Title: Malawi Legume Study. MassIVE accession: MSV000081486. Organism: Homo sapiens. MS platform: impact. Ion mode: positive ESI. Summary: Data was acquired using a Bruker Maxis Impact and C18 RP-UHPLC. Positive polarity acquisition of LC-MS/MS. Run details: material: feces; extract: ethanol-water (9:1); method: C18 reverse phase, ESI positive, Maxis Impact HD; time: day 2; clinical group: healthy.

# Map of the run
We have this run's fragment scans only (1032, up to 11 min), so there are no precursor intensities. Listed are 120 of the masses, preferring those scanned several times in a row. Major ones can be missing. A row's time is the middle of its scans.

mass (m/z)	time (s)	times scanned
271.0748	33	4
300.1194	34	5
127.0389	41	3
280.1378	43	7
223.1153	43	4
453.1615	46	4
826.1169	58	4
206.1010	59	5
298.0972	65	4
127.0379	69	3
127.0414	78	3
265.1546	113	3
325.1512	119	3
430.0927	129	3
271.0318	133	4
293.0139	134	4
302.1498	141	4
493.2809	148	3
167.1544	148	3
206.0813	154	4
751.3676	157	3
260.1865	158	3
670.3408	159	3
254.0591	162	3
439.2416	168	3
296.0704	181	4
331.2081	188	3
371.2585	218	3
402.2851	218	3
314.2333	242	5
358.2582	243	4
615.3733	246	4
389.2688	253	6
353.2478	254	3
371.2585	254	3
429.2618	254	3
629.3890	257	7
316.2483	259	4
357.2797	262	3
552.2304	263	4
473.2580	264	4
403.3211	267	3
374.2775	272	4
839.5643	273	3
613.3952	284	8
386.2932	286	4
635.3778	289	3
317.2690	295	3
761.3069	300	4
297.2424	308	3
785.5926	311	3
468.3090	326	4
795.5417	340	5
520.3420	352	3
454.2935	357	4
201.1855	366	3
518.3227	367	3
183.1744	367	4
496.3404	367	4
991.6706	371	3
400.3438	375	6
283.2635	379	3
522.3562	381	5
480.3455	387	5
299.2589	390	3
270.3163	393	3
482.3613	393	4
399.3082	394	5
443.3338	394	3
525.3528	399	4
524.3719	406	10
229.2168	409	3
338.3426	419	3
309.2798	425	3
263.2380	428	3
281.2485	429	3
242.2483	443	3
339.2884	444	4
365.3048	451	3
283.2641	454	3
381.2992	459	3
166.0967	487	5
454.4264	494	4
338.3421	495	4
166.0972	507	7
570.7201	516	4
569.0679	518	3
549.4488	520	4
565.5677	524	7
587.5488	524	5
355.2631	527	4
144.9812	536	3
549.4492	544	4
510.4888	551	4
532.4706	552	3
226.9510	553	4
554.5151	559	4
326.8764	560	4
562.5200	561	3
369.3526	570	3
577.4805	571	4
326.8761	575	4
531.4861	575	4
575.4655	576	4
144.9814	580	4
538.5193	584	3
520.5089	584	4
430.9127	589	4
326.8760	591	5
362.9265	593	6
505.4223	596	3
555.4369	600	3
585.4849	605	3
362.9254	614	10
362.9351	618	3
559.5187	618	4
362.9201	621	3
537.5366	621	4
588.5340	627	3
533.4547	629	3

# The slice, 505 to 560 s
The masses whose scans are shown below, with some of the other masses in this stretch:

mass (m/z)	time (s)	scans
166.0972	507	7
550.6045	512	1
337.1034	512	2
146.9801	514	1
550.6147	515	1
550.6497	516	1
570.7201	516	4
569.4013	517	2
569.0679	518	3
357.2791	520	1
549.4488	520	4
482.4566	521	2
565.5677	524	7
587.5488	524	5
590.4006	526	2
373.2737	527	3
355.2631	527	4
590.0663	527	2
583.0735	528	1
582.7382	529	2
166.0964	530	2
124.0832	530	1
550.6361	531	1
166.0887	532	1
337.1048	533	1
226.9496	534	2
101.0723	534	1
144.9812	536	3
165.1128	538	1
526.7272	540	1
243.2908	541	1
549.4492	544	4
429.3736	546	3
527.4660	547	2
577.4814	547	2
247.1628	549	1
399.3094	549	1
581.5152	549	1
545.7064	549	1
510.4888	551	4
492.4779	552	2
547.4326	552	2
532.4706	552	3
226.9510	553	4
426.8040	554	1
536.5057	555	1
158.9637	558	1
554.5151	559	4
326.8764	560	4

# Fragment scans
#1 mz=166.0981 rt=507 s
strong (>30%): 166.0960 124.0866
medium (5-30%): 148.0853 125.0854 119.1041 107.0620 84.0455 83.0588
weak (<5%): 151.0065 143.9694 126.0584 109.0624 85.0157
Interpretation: Ion C8H12N3O+, likely [M+H]+ of C8H11N3O; structure open. A better scan would help confirm this. Confidence 0.87.
Fragment ions:
m/z 166.0960 C8H12N3O+ (precursor)
m/z 124.0866 C6H10N3+

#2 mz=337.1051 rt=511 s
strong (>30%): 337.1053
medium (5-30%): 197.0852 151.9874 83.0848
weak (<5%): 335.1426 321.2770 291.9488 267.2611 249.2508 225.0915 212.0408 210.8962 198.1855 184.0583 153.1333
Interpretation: Best ion formula, uncertain: C18H18NaO5+. A better scan would help confirm this.

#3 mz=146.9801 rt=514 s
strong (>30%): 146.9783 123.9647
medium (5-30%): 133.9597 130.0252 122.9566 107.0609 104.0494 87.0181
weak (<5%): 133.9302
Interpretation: Likely inorganic or metal-containing ion. Confidence 0.80.

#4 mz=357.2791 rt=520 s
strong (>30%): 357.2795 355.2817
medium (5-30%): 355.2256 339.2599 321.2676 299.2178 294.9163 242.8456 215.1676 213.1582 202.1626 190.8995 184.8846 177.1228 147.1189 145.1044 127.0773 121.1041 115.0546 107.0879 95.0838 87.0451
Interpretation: Best ion formula, uncertain: C24H37O2+. Some main peaks are unassigned, so the spectrum may be mixed.

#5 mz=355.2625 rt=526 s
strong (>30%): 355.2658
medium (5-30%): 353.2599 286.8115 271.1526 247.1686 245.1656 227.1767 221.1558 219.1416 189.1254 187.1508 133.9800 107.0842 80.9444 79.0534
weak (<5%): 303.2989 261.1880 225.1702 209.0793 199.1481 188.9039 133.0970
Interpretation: By mass alone: 133.0970 C5H13N2O2+, 79.0534 C6H7+.

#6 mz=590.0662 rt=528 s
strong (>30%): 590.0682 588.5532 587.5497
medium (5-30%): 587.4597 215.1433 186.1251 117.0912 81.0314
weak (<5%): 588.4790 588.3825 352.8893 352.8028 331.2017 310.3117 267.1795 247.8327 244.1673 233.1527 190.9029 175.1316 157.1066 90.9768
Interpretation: Likely inorganic or metal-containing ion. Confidence 0.80.

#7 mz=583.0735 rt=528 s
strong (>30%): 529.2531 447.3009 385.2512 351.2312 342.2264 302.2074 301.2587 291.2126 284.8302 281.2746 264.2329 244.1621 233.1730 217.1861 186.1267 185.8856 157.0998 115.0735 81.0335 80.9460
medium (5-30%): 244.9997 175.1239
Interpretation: Likely inorganic or metal-containing ion. A better scan would help confirm this. Confidence 0.78.

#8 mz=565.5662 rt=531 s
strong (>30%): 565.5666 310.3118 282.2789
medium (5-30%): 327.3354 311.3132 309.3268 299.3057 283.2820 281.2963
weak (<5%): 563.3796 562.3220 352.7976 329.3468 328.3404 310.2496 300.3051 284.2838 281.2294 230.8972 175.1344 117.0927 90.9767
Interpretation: Ion formula C36H73N2O2+; adduct and structure open. Confidence 0.98. Likely class: Fatty Acyls. A better scan would help confirm this.
Fragment ions:
m/z 565.5666 C36H73N2O2+ (precursor)
m/z 327.3354 C20H43N2O+
m/z 309.3268 C20H41N2+
m/z 299.3057 C18H39N2O+
m/z 282.2789 C18H36NO+
m/z 281.2963 C18H37N2+

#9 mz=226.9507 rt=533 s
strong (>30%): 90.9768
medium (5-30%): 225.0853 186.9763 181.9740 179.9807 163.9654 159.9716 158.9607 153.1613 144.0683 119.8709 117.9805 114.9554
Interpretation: Likely salt cluster ion. Confidence 0.80.

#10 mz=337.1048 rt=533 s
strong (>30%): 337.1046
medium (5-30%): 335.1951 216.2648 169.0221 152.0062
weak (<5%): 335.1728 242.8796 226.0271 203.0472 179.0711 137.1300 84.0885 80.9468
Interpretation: Best ion formula, uncertain: C18H18NaO5+. A better scan would help confirm this.

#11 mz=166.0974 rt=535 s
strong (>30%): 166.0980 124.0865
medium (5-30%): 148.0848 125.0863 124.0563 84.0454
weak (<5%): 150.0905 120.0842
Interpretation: Ion C8H12N3O+, likely [M+H]+ of C8H11N3O; structure open. A better scan would help confirm this. Confidence 0.93.
Fragment ions:
m/z 166.0980 C8H12N3O+ (precursor)
m/z 124.0865 C6H10N3+
Ranked candidates for C8H11N3O [M+H]+:
N-(2,5-dimethylpyrimidin-4-yl)acetamide, CC(=O)Nc1nc(C)ncc1C (in silico) (0.07)
N-(2,6-dimethylpyrimidin-4-yl)acetamide, CC(=O)Nc1cc(C)nc(C)n1 (in silico) (0.06)
N-(4,6-dimethylpyrimidin-2-yl)acetamide, CC(=O)Nc1nc(C)cc(C)n1 (0.05)
not listed (0.82)

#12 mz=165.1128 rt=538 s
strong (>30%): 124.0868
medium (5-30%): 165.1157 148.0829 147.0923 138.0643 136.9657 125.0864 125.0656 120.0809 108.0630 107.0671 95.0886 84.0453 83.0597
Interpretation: Ion formula C8H13N4+; adduct and structure open. A better scan would help confirm this. Confidence 0.93.
Fragment ions:
m/z 124.0868 C6H10N3+
m/z 83.0597 C4H7N2+

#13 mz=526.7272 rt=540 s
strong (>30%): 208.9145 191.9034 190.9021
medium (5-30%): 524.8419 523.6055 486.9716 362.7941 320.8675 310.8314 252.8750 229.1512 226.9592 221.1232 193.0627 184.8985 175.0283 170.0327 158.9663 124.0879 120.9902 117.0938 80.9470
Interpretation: Likely inorganic or metal-containing ion. Confidence 0.65.

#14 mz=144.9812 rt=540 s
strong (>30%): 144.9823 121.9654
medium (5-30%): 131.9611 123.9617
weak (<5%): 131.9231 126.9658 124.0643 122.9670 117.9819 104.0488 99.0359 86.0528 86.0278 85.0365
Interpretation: Likely inorganic or metal-containing ion. Confidence 0.80.

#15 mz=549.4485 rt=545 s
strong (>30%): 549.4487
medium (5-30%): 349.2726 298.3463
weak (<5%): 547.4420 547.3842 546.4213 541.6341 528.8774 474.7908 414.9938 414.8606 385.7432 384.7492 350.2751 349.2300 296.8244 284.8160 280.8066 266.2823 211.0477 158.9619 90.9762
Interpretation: Best ion formula, uncertain: C32H62NaO5+. Another ion of the same compound would help confirm this. Confidence 0.79.
Fragment ions:
m/z 549.4487 C32H62NaO5+ (precursor)
m/z 349.2726 C20H38NaO3+

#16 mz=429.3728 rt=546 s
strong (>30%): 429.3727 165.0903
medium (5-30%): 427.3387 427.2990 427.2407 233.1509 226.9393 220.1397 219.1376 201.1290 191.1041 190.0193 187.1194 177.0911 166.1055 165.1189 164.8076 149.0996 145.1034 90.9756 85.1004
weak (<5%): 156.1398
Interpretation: Ion formula C29H49O2+; adduct and structure open.

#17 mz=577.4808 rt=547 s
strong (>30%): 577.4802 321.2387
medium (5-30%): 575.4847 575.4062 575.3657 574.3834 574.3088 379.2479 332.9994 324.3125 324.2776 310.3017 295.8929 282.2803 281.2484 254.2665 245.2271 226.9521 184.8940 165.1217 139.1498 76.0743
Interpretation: Best ion formula, uncertain: C36H65O5+. A better scan would help confirm this.

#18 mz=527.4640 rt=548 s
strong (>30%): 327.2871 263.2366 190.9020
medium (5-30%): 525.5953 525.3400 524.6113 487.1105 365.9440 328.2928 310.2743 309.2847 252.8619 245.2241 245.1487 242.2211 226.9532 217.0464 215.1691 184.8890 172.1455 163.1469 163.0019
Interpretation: Best ion formula, uncertain: C32H63O5+. A better scan would help confirm this. Some main peaks are unassigned, so the spectrum may be mixed.

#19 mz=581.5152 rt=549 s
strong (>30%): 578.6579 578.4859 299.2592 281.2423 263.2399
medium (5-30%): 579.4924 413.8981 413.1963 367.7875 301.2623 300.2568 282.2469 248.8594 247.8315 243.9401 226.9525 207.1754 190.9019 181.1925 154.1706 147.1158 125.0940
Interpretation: Best ion formula, uncertain: C36H69O5+. Some main peaks are unassigned, so the spectrum may be mixed.

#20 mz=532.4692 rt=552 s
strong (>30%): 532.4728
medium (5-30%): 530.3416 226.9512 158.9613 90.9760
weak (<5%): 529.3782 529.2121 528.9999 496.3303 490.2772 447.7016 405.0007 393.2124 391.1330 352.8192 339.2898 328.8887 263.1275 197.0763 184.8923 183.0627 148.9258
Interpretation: Ion formula C32H63NNaO3+; adduct and structure open. Another ion of the same compound would help confirm this.

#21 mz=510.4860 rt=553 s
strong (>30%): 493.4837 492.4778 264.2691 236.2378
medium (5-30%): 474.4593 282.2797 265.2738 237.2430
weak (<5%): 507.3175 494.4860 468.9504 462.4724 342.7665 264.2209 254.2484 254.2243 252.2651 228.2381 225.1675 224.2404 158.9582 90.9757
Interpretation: Level 3: Cer 32:1;O2 | C32H63NO3 | [M+H]+.
Fragment ions:
m/z 492.4778 C32H62NO2+
m/z 282.2797 C18H36NO+
m/z 264.2691 C18H34N+
m/z 236.2378 C16H30N+

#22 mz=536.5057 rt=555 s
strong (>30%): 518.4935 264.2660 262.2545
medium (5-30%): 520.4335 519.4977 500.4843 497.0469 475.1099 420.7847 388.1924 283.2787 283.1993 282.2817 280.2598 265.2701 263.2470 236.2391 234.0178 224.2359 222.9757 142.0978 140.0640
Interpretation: Ion formula C34H66NO3+; adduct and structure open.

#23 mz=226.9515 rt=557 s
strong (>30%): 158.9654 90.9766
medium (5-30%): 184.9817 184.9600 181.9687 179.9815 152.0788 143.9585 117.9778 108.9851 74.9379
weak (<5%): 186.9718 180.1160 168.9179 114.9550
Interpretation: Likely salt cluster ion. Confidence 0.97.

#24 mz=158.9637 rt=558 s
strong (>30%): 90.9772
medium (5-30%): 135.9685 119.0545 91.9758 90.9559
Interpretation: Likely salt cluster ion. Confidence 0.65.

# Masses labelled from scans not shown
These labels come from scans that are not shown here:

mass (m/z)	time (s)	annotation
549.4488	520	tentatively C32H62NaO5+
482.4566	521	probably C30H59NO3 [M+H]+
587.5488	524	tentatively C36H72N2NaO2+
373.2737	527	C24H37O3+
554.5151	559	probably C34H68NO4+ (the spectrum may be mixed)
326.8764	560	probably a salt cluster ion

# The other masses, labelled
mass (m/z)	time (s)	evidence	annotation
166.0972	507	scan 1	probably C8H11N3O [M+H]+
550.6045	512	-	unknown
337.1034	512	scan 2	tentatively C18H18NaO5+
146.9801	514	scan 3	probably an inorganic or metal-containing ion
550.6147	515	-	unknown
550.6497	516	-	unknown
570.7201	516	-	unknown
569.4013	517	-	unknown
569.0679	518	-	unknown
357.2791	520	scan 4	tentatively C24H37O2+ (the spectrum may be mixed)
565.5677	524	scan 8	probably C36H73N2O2+
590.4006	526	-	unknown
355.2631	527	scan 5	unknown
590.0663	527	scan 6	probably an inorganic or metal-containing ion
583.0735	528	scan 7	probably an inorganic or metal-containing ion
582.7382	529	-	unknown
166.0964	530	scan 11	probably C8H11N3O [M+H]+
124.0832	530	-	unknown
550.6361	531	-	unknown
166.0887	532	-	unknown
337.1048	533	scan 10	tentatively C18H18NaO5+
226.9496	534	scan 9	probably a salt cluster ion
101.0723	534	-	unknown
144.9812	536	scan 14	probably an inorganic or metal-containing ion
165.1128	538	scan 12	probably C8H13N4+
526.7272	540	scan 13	probably an inorganic or metal-containing ion
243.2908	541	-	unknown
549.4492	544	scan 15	tentatively C32H62NaO5+
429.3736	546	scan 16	probably C29H49O2+
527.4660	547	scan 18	tentatively C32H63O5+ (the spectrum may be mixed)
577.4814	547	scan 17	tentatively C36H65O5+
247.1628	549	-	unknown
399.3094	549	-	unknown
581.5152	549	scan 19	tentatively C36H69O5+ (the spectrum may be mixed)
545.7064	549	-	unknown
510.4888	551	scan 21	Cer 32:1;O2, C32H63NO3 [M+H]+
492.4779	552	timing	probably [M+H-H2O]+ of the molecule that gives 510.4888 (Cer 32:1;O2)
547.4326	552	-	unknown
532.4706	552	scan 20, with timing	probably [M+Na]+ of the molecule that gives 510.4888 (Cer 32:1;O2)
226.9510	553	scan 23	probably a salt cluster ion
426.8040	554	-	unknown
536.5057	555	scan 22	probably C34H66NO3+
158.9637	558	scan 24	probably a salt cluster ion

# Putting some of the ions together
- At 551 s, 3 masses probably come from one molecule, Cer 32:1;O2 (C32H63NO3): 510.4888 [M+H]+, 532.4706 [M+Na]+ and 492.4779 [M+H-H2O]+.